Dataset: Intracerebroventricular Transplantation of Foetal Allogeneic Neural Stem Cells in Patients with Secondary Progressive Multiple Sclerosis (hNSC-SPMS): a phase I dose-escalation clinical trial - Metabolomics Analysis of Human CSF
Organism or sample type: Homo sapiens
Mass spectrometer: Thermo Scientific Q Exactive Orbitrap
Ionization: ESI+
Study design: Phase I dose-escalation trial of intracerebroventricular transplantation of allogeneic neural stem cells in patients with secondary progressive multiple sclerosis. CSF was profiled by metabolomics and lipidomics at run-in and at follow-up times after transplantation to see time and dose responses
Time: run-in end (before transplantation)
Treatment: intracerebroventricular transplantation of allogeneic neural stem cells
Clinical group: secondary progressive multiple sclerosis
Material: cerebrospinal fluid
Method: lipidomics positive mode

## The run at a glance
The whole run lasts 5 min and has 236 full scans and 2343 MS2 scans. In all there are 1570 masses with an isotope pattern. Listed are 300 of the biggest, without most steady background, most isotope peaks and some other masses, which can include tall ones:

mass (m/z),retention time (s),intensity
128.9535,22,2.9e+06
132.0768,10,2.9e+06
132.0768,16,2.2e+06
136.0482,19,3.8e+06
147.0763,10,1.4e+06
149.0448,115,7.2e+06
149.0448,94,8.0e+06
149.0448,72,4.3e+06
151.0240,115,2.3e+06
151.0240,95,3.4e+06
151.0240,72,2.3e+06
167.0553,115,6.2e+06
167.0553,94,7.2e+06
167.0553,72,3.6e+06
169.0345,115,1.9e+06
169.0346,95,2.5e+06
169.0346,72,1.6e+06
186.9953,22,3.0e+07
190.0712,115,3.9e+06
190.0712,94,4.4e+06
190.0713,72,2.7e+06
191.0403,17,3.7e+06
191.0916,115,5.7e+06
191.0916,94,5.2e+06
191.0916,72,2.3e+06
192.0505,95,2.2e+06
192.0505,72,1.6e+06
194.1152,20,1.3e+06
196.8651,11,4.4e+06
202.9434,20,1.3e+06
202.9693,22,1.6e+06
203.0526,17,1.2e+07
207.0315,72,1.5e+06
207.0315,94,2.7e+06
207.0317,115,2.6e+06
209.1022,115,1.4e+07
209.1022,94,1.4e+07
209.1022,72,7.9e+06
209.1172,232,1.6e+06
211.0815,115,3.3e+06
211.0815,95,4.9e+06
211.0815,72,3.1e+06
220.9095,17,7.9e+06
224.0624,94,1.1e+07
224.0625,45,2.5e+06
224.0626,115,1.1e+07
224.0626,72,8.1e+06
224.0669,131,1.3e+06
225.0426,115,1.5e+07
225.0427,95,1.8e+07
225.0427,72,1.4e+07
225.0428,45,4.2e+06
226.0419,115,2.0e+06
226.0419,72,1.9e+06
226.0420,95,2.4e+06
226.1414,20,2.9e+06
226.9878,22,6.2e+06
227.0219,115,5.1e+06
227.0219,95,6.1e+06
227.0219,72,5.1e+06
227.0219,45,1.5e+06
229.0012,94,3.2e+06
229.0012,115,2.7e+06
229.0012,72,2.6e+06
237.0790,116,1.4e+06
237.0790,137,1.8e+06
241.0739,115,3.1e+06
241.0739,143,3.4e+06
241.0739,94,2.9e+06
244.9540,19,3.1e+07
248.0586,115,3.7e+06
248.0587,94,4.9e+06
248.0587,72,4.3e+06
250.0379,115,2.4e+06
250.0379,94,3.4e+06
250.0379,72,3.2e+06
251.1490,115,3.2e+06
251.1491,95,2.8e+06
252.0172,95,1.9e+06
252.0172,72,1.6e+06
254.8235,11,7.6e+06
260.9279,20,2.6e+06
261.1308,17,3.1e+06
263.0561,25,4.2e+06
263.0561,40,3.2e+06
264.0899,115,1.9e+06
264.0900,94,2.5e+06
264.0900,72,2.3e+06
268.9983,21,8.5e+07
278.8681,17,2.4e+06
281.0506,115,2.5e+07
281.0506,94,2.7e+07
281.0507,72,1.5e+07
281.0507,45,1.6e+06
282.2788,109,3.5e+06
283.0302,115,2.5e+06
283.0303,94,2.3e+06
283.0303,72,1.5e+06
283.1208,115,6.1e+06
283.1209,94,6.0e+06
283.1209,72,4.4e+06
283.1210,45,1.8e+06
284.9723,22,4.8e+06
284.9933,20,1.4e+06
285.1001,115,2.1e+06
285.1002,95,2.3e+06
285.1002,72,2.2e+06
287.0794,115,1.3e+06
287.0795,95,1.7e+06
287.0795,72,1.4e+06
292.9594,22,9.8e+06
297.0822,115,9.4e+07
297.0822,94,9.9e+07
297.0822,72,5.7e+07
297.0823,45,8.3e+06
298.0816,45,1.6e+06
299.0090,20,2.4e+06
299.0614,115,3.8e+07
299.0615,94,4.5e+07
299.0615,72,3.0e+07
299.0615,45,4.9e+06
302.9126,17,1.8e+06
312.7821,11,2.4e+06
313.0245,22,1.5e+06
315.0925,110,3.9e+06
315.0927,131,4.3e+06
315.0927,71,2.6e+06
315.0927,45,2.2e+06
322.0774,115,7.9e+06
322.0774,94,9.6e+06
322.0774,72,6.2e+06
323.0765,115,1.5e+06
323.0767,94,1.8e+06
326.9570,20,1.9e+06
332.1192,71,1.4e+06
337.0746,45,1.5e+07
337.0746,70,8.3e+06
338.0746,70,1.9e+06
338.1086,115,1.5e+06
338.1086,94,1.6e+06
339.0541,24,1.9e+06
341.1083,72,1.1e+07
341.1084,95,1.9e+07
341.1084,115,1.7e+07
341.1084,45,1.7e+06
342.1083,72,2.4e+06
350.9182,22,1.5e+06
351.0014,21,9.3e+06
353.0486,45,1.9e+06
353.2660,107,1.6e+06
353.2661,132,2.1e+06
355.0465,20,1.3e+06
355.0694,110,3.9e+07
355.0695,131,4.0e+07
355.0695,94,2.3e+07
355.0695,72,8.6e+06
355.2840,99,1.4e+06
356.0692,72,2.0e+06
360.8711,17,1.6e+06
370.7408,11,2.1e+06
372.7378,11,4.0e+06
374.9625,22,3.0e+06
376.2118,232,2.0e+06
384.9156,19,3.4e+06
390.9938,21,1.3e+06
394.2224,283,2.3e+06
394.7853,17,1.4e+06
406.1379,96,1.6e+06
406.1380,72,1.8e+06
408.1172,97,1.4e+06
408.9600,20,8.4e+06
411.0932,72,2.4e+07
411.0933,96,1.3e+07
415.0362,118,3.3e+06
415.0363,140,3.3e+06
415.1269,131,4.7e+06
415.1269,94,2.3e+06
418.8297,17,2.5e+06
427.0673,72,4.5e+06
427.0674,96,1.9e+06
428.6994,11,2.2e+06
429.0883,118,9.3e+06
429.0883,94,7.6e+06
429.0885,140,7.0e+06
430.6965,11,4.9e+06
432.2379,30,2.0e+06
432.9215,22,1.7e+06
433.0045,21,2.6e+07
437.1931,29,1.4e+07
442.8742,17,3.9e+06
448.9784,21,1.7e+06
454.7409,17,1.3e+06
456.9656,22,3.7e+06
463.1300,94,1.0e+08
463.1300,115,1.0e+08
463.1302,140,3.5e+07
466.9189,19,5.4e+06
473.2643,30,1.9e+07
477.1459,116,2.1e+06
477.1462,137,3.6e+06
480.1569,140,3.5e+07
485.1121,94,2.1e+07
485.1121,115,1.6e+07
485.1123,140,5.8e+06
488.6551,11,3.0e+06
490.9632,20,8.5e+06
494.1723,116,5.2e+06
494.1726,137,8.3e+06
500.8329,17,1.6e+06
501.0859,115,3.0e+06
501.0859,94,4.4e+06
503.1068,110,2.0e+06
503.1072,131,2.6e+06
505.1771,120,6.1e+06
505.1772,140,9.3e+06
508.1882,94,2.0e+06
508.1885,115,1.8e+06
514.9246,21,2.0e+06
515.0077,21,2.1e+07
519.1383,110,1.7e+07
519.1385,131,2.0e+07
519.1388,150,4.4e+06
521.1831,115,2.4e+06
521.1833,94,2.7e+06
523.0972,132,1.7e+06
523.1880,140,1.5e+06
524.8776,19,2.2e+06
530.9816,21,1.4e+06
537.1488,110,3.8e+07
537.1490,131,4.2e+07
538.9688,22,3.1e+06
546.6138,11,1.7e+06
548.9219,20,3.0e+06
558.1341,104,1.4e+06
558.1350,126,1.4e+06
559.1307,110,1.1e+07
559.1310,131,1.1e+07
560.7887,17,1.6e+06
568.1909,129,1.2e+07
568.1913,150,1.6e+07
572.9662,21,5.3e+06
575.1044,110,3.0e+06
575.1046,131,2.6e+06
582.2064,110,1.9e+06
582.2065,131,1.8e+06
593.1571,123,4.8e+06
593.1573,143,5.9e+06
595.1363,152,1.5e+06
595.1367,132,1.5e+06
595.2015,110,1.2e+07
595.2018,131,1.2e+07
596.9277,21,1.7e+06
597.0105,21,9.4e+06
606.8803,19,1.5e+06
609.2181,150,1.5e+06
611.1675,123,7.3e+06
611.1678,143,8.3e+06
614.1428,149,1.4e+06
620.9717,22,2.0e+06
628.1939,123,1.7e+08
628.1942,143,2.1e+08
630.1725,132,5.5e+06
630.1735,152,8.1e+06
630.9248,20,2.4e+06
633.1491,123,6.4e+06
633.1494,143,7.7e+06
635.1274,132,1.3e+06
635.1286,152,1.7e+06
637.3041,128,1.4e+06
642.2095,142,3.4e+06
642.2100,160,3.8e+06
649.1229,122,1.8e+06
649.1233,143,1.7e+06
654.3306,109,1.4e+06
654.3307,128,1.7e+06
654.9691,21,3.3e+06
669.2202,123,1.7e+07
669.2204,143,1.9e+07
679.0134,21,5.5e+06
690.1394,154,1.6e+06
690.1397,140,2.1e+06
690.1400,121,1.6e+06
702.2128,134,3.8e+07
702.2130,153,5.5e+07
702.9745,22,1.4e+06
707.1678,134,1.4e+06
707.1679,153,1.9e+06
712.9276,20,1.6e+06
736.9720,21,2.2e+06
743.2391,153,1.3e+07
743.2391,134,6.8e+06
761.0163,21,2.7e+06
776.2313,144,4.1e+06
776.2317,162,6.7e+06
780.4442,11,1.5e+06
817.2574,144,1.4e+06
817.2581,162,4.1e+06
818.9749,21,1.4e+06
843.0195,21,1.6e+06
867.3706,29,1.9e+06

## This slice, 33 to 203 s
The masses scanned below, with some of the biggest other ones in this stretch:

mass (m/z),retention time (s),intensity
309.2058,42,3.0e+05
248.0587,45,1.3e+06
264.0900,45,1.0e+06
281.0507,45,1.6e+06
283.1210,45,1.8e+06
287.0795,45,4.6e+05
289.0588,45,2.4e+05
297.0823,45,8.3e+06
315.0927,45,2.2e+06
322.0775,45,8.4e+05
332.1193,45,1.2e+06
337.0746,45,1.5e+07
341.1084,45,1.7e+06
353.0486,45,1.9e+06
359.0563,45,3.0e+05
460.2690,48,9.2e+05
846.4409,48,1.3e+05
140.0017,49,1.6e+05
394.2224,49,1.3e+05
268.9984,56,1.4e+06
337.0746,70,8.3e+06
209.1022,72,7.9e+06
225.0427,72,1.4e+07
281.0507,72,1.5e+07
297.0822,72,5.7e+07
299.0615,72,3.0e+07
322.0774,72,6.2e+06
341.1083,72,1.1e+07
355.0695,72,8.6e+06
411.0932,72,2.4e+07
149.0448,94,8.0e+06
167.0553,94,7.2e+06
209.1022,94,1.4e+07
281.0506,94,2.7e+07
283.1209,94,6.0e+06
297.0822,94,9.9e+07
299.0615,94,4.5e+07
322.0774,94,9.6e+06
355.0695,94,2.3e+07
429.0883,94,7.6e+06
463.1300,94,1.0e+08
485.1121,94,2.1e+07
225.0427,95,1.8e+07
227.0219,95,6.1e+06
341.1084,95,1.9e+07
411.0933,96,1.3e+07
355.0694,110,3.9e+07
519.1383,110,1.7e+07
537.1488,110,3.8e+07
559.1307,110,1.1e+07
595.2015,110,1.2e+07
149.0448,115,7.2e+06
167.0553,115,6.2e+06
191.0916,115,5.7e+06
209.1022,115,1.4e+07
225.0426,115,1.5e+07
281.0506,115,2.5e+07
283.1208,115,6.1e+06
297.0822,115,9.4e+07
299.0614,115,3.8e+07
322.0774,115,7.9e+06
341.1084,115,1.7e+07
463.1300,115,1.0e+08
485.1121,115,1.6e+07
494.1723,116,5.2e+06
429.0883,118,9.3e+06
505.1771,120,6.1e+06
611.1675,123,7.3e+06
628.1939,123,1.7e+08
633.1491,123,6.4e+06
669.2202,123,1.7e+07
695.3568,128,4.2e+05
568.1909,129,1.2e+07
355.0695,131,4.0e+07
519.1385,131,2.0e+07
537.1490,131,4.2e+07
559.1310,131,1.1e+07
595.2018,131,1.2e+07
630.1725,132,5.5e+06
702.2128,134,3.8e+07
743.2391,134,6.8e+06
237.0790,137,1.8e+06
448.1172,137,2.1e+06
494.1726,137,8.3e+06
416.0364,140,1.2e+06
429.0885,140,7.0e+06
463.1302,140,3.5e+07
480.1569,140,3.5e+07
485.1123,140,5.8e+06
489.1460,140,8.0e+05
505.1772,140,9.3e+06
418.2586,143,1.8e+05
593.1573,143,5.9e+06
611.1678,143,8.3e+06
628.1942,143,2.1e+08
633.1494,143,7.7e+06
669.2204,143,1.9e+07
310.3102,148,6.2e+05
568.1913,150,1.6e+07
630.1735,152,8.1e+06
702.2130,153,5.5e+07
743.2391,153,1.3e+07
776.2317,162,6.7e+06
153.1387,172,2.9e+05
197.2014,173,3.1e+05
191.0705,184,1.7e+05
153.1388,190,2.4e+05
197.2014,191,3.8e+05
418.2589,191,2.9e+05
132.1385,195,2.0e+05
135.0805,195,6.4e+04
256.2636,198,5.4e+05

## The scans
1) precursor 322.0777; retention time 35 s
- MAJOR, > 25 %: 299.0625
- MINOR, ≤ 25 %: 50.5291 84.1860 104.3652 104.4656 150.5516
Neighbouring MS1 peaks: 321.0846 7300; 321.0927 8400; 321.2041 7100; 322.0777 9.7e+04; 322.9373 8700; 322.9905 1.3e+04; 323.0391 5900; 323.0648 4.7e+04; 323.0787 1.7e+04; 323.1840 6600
Likely siloxane background ion. This scan alone may not settle the call.

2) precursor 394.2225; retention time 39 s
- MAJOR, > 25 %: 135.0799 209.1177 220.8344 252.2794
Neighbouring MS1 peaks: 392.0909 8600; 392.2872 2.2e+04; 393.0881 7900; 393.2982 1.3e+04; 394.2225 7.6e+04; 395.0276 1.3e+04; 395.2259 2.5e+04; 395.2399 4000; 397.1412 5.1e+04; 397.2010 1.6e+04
C21H28O6, seen as [M+NH4]+; assigned to Bisphenol A bis(2,3-dihydroxypropyl) ether, CC(C)(c1ccc(OCC(O)CO)cc1)c1ccc(OCC(O)CO)cc1.

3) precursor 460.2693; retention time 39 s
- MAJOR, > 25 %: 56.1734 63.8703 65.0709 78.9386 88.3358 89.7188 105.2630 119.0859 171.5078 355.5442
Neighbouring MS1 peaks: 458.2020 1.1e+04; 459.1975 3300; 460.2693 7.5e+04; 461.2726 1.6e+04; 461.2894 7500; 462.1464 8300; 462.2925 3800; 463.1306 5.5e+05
Ion formula probably C26H38NO6+. This scan alone may not settle the call. Some main peaks are unassigned, so the spectrum may be mixed.

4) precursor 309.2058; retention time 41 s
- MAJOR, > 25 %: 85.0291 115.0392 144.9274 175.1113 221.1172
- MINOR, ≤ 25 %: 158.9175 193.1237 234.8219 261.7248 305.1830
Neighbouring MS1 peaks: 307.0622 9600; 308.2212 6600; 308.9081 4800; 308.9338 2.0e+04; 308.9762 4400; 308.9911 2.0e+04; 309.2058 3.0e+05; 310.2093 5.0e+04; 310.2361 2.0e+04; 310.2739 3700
C18H29O4+; most likely C18H28O4 as [M+H]+. No structure assigned.
Annotated peaks:
  221.1172 C13H17O3+
  193.1237 C12H17O2+
  175.1113 C12H15O+
  115.0392 C5H7O3+
  85.0291 C4H5O2+

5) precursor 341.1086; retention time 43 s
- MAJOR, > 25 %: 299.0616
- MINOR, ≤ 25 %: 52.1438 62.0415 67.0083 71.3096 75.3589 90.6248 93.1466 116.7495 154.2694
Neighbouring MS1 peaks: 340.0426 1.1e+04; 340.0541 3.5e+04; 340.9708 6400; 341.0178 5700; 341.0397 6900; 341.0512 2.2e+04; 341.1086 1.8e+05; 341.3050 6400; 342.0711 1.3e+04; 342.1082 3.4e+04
Likely siloxane background ion. This scan alone may not settle the call.

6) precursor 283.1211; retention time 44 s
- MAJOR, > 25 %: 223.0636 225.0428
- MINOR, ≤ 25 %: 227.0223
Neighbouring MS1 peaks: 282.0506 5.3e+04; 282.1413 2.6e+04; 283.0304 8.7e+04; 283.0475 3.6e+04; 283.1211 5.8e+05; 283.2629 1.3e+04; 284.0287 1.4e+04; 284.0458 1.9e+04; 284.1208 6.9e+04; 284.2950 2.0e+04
Likely siloxane background ion.

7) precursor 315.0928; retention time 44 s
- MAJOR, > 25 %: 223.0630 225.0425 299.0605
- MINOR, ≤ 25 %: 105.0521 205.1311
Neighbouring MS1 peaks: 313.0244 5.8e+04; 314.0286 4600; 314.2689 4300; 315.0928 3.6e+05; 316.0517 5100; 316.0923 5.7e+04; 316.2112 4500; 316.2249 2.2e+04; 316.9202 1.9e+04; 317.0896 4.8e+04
Likely siloxane background ion.

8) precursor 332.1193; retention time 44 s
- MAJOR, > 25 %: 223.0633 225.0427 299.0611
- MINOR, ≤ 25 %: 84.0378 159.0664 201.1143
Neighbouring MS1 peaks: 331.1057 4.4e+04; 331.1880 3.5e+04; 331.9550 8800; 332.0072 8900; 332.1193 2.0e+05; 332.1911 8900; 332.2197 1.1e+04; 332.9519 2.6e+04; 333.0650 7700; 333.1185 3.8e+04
Likely siloxane background ion.

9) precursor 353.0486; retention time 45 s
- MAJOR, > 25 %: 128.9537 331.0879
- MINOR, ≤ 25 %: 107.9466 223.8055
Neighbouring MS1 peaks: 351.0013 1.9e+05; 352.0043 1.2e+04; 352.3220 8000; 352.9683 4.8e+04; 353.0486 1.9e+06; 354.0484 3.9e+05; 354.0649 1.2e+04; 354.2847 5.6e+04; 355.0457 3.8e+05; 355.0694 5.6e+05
Likely inorganic or metal-containing ion.

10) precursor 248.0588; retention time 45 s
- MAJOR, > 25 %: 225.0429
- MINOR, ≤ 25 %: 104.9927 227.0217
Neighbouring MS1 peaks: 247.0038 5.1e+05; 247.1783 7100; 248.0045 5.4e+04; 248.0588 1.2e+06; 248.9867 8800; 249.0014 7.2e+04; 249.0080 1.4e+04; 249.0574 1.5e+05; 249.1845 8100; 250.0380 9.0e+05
Likely siloxane background ion.

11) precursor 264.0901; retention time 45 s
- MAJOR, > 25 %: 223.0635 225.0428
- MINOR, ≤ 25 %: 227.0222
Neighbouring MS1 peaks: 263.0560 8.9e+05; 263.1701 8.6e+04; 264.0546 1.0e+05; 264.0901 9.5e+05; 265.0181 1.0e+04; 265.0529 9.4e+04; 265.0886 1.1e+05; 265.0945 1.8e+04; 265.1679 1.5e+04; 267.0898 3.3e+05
Likely siloxane background ion.

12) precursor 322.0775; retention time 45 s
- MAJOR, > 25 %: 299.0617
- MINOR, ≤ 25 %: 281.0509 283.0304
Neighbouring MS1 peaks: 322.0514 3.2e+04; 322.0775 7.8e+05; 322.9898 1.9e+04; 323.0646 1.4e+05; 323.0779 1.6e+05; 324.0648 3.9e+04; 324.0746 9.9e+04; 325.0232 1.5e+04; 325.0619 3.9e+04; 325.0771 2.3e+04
Likely siloxane background ion.

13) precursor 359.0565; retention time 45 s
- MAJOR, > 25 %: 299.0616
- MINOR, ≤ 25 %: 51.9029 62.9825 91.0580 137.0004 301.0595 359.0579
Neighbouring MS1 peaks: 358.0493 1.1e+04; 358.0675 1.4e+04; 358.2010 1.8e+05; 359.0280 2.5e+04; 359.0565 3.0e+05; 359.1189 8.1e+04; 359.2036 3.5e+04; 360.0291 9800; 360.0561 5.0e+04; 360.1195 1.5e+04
Likely siloxane background ion.

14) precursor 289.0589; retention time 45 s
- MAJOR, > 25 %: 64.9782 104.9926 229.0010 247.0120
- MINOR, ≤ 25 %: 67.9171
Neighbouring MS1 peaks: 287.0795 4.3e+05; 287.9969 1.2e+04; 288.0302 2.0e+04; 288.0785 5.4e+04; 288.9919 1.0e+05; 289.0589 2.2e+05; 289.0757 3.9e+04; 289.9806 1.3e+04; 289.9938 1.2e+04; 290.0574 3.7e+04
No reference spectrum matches. Tentative formulas, best first: C11H14ClN2O5+, score 0.10. Losses from the precursor: C3H6 to 247.0120.

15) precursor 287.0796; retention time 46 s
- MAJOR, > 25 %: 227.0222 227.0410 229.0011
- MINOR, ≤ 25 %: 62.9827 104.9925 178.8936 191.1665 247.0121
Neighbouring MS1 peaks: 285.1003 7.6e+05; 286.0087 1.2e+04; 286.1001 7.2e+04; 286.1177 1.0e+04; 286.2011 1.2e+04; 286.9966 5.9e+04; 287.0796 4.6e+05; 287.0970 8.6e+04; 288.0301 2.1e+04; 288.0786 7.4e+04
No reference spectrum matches. Tentative formulas, best first: C11H16N2O5P+, score 0.14.

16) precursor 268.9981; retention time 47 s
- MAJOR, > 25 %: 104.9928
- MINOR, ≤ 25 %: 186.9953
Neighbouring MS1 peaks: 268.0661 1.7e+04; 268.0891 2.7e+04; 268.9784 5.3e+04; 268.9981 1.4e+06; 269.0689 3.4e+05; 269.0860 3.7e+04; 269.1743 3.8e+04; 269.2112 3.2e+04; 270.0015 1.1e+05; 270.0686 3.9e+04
Likely salt cluster ion: C6H9O6Na4+. This scan alone may not settle the call.

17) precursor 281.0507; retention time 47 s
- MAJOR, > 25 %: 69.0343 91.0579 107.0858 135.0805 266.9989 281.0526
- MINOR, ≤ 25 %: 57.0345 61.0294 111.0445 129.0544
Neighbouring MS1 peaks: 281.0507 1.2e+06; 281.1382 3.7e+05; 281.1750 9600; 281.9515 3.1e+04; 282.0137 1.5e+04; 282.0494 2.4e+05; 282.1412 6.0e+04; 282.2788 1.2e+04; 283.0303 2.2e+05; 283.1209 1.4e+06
Likely siloxane background ion. This scan alone may not settle the call.

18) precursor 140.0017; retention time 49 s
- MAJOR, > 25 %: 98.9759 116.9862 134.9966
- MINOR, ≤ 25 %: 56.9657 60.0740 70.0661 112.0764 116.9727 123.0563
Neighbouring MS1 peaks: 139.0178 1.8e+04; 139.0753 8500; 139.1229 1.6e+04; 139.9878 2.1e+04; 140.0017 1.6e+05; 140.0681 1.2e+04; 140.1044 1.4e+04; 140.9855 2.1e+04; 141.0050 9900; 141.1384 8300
Likely inorganic or metal-containing ion.

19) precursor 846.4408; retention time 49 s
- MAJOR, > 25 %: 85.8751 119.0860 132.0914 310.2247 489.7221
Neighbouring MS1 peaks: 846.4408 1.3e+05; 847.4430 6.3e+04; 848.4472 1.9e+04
[2M+NH4]+ of C24H30O6; a weak lead is Dimethyldibenzylidene sorbitol, Cc1ccc(C2OC3COC(c4ccc(C)c(C)c4)OC3C(C(O)CO)O2)cc1C or something close to it. This ion alone may not settle the call.
Annotated peaks:
  310.2247 C14H32NO6+
  119.0860 C9H11+

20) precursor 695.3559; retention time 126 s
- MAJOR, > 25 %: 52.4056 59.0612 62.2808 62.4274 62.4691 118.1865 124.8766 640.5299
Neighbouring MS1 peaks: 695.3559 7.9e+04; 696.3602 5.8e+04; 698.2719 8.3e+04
Ion formula probably C35H57N2O8P2+. This ion alone may not settle the call. Some main peaks are unassigned, so the spectrum may be mixed.

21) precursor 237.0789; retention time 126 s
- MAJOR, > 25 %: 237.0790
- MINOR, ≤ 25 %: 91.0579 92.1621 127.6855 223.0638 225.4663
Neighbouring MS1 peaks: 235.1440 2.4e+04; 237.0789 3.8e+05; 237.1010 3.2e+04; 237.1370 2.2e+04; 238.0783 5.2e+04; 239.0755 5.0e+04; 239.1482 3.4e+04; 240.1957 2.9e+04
Likely siloxane background ion.

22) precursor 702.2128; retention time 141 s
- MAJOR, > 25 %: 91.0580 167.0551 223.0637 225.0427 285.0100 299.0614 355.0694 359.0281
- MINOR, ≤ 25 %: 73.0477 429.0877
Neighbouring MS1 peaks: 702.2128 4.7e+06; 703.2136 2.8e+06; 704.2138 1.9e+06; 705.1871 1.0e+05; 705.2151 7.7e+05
Likely siloxane background ion.

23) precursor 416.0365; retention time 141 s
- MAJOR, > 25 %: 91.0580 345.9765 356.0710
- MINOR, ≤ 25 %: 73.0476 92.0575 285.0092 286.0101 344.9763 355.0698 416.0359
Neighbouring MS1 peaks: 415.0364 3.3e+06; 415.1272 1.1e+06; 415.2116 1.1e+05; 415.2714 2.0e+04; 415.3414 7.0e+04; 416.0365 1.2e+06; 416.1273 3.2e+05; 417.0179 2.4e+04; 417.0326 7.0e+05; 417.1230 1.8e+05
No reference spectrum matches. Tentative formulas, best first: C18H14N3O5S2+, score 0.18.

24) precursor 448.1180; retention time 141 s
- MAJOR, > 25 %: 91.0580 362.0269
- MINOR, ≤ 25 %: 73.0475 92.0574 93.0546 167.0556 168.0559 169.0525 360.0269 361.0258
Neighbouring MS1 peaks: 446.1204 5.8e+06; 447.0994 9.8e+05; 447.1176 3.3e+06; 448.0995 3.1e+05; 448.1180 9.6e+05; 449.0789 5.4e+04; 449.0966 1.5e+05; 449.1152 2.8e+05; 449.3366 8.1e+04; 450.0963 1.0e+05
Likely metal adduct ion.

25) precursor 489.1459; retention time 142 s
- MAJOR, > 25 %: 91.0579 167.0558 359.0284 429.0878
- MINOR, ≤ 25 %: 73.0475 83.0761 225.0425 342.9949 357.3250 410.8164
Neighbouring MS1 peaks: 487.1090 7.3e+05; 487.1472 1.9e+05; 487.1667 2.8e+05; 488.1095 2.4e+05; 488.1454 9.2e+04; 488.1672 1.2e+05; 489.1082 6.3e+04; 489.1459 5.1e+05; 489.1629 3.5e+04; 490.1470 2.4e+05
Likely siloxane background ion.

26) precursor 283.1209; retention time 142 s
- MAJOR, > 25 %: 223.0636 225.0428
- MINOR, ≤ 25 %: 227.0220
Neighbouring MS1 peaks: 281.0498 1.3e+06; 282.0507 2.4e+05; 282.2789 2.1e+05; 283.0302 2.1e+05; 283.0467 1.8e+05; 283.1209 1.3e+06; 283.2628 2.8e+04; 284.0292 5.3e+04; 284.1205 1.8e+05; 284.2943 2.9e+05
Likely siloxane background ion.

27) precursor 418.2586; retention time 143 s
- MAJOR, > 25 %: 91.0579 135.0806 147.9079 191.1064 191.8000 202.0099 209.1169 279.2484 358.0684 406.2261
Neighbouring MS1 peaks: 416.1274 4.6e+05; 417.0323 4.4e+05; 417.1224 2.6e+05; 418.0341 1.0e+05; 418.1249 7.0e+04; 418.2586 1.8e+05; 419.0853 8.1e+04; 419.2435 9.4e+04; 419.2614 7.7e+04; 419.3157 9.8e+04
Ion formula C24H36NO5+; adduct and structure open. This scan alone may not settle the call. Some main peaks are unassigned, so the spectrum may be mixed.

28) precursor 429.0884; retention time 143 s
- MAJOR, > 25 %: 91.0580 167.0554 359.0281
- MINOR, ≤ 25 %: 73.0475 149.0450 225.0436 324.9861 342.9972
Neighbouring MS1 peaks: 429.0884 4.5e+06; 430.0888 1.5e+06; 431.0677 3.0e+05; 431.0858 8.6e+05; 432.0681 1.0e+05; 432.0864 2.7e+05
Likely siloxane background ion.

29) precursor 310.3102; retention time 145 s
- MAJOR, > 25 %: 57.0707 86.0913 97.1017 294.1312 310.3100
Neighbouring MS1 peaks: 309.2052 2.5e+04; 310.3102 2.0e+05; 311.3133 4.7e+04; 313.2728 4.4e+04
Ion formula probably C20H40NO+.
Annotated peaks:
  310.3100 precursor
  97.1017 C7H13+
  57.0707 C4H9+

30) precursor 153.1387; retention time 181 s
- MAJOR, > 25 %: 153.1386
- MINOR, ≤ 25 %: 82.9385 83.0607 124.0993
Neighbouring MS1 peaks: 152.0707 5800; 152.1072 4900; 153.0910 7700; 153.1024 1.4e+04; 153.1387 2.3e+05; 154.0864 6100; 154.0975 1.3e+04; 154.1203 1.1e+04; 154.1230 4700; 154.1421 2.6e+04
Ion formula C9H17N2+; adduct and structure open.
Annotated peaks:
  153.1386 precursor
  83.0607 C4H7N2+

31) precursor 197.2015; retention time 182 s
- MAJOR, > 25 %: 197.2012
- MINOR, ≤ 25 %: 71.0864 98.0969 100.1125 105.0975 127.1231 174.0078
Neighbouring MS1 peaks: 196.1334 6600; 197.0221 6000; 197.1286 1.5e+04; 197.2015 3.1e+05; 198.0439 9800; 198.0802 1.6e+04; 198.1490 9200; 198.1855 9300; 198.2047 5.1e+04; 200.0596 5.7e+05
Ion formula C12H25N2+; adduct and structure open.
Annotated peaks:
  197.2012 precursor
  127.1231 C7H15N2+
  100.1125 C6H14N+
  98.0969 C6H12N+
  71.0864 C5H11+

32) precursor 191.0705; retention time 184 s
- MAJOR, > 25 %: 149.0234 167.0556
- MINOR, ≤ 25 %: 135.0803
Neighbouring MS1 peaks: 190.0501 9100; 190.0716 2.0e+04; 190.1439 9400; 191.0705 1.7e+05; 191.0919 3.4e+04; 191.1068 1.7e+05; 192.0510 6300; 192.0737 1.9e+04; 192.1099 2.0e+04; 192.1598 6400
Ion formula C11H11O3+; adduct and structure open.
Possible structures for C11H12O4 [M+H-H2O]+ (probability):
  2-propoxycarbonylbenzoic acid, CCCOC(=O)c1ccccc1C(=O)O: 0.40
  not listed: 0.60
Annotated peaks:
  149.0234 C8H5O3+
  135.0803 C9H11O+

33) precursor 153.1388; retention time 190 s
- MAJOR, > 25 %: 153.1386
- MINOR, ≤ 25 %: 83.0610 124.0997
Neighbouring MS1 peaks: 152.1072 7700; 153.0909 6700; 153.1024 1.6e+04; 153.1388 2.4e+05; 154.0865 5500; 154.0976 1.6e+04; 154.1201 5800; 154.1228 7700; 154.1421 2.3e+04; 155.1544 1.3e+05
Ion formula C9H17N2+; adduct and structure open.
Annotated peaks:
  153.1386 precursor
  83.0610 C4H7N2+

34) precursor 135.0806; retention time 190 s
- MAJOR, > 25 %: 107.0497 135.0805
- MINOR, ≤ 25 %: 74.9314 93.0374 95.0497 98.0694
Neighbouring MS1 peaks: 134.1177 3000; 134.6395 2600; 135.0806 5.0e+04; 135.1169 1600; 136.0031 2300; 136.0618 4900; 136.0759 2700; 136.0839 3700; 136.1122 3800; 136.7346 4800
Ion formula C9H11O+; adduct and structure open.
Annotated peaks:
  135.0805 precursor
  107.0497 C7H7O+
  95.0497 C6H7O+

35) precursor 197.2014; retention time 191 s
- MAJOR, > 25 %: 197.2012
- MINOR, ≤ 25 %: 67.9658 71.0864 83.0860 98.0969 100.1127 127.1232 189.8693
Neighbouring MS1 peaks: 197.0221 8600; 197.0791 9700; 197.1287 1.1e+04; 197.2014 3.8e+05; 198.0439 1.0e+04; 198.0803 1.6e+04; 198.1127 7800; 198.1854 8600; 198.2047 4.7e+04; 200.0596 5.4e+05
Ion formula C12H25N2+; adduct and structure open.
Annotated peaks:
  197.2012 precursor
  127.1232 C7H15N2+
  100.1127 C6H14N+
  98.0969 C6H12N+
  83.0860 C6H11+
  71.0864 C5H11+

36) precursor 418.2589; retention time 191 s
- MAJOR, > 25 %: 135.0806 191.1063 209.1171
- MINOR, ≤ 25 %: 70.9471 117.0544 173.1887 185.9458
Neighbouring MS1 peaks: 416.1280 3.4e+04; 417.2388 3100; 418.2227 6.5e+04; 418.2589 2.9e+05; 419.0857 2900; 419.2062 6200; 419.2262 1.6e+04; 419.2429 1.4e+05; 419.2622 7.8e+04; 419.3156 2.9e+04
C24H36NO5+; most likely C24H32O5 as [M+NH4]+. No structure assigned. Class: Benzene and substituted derivatives.
Possible structures for C24H32O5 [M+NH4]+ (probability):
  CCCOCC(O)COc1ccc(C(C)(C)c2ccc(OCC3CO3)cc2)cc1: 0.27
  CC(C)OCC(O)COc1ccc(C(C)(C)c2ccc(OCC3CO3)cc2)cc1 (in silico): 0.16
  not listed: 0.57
Annotated peaks:
  209.1171 C12H17O3+
  191.1063 C12H15O2+
  135.0806 C9H11O+
  117.0544 C5H9O3+

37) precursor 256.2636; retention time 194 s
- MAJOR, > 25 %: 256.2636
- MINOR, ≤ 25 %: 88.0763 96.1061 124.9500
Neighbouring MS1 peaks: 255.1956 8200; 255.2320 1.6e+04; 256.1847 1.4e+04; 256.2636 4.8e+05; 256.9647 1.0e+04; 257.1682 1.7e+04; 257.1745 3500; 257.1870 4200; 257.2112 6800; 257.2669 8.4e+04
Ion formula C16H34NO+; adduct and structure open.
Possible structures for C16H33NO [M+H]+ (probability):
  Palmitamide, CCCCCCCCCCCCCCCC(N)=O: 0.16
  not listed: 0.84
Annotated peaks:
  256.2636 precursor
  88.0763 C4H10NO+

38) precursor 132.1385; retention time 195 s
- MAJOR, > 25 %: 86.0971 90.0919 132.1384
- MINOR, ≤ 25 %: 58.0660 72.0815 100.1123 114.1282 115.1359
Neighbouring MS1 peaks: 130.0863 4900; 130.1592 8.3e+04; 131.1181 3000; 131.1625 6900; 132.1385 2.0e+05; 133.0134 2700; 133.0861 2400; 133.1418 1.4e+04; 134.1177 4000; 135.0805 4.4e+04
Ion formula C7H18NO+; adduct and structure open. Class: Organonitrogen compounds.
Annotated peaks:
  132.1384 precursor
  114.1282 C7H16N+
  100.1123 C6H14N+
  90.0919 C4H12NO+
  86.0971 C5H12N+
  72.0815 C4H10N+
  58.0660 C3H8N+

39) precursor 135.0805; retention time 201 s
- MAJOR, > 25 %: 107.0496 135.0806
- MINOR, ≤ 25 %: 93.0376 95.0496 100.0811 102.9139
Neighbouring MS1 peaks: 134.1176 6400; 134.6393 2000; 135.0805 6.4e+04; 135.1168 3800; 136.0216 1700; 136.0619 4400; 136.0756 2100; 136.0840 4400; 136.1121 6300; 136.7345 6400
Ion formula C9H11O+; adduct and structure open.
Annotated peaks:
  135.0806 precursor
  107.0496 C7H7O+
  95.0496 C6H7O+

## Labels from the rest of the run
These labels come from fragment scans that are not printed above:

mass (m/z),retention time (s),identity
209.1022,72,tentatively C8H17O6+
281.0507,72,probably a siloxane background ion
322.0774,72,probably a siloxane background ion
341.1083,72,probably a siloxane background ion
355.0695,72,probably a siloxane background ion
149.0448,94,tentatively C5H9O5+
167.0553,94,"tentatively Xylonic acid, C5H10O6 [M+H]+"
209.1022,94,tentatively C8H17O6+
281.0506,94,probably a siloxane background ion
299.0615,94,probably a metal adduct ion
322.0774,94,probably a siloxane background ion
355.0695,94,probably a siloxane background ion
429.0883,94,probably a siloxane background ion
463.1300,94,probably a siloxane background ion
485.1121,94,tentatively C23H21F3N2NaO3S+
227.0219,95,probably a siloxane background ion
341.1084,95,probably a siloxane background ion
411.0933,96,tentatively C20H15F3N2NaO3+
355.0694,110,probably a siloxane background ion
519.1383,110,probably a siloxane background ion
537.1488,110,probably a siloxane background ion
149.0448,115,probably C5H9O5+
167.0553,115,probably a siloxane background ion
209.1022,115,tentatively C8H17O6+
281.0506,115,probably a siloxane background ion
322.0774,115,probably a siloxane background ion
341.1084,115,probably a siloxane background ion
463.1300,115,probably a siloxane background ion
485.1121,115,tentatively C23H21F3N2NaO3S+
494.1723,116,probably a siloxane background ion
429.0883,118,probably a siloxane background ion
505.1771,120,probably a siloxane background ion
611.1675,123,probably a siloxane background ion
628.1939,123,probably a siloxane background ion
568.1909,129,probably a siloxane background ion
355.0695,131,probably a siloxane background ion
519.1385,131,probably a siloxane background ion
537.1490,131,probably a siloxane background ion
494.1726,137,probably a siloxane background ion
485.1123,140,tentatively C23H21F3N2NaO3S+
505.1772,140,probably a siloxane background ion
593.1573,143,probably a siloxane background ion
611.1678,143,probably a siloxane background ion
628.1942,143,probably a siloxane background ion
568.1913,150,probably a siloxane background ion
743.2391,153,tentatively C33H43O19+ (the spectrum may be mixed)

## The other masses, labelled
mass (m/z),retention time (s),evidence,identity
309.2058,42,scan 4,probably C18H28O4 [M+H]+
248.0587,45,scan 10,probably a siloxane background ion
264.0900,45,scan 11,probably a siloxane background ion
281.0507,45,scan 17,probably a siloxane background ion
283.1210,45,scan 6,probably a siloxane background ion
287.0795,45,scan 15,not assigned
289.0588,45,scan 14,not assigned
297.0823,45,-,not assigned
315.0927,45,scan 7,probably a siloxane background ion
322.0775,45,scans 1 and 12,probably a siloxane background ion
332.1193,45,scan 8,probably a siloxane background ion
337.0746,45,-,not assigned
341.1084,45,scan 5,probably a siloxane background ion
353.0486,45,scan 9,probably an inorganic or metal-containing ion
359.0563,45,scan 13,probably a siloxane background ion
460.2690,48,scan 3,tentatively C26H38NO6+ (the spectrum may be mixed)
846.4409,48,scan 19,"tentatively Dimethyldibenzylidene sorbitol or an isomer, C24H30O6 [2M+NH4]+"
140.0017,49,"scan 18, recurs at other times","probably an inorganic or metal-containing ion (perhaps background, or a peak's tail)"
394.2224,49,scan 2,"likely Bisphenol A bis(2,3-dihydroxypropyl) ether, C21H28O6 [M+NH4]+, usually a lab contaminant"
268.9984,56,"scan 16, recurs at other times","probably a salt cluster ion (perhaps background, or a peak's tail)"
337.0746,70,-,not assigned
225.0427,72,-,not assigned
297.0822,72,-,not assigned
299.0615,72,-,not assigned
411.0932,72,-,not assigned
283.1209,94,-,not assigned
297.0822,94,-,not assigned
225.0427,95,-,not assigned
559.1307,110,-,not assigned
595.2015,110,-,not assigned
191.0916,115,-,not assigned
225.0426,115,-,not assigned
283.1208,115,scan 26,probably a siloxane background ion
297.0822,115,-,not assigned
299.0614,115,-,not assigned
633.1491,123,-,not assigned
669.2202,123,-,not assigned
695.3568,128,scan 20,tentatively C35H57N2O8P2+ (the spectrum may be mixed)
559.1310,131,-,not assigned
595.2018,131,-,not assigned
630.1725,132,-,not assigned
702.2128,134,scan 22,probably a siloxane background ion
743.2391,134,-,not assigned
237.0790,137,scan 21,probably a siloxane background ion
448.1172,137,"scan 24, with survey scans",probably an isotope peak of 445.1197
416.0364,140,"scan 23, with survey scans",probably an isotope peak of 415.0363
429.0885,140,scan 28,probably a siloxane background ion
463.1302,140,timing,probably [M+H]+ of the molecule that gives 485.1123 (tentatively C23H21F3N2O3S)
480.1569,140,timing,probably [M+NH4]+ of the molecule that gives 485.1123 (tentatively C23H21F3N2O3S)
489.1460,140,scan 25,probably a siloxane background ion
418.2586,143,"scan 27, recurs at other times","probably C24H36NO5+ (the spectrum may be mixed) (perhaps background, or a peak's tail)"
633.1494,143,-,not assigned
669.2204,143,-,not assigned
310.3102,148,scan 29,tentatively C20H40NO+
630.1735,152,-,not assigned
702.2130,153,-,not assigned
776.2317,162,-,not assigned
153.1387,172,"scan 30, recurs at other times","C9H17N2+ (perhaps background, or a peak's tail)"
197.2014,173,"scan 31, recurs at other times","C12H25N2+ (perhaps background, or a peak's tail)"
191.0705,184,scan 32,C11H11O3+
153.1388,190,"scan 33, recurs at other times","C9H17N2+ (perhaps background, or a peak's tail)"
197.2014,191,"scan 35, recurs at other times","C12H25N2+ (perhaps background, or a peak's tail)"
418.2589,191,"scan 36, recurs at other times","probably C24H32O5 [M+NH4]+ (perhaps background, or a peak's tail)"
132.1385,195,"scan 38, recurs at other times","C7H18NO+ (perhaps background, or a peak's tail)"
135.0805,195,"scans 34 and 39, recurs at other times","C9H11O+ (perhaps background, or a peak's tail)"
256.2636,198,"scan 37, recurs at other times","C16H34NO+ (perhaps background, or a peak's tail)"

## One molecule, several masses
- At 140 s, 3 masses probably come from one molecule, C23H21F3N2O3S: 485.1123 [M+Na]+, 463.1302 [M+H]+ and 480.1569 [M+NH4]+.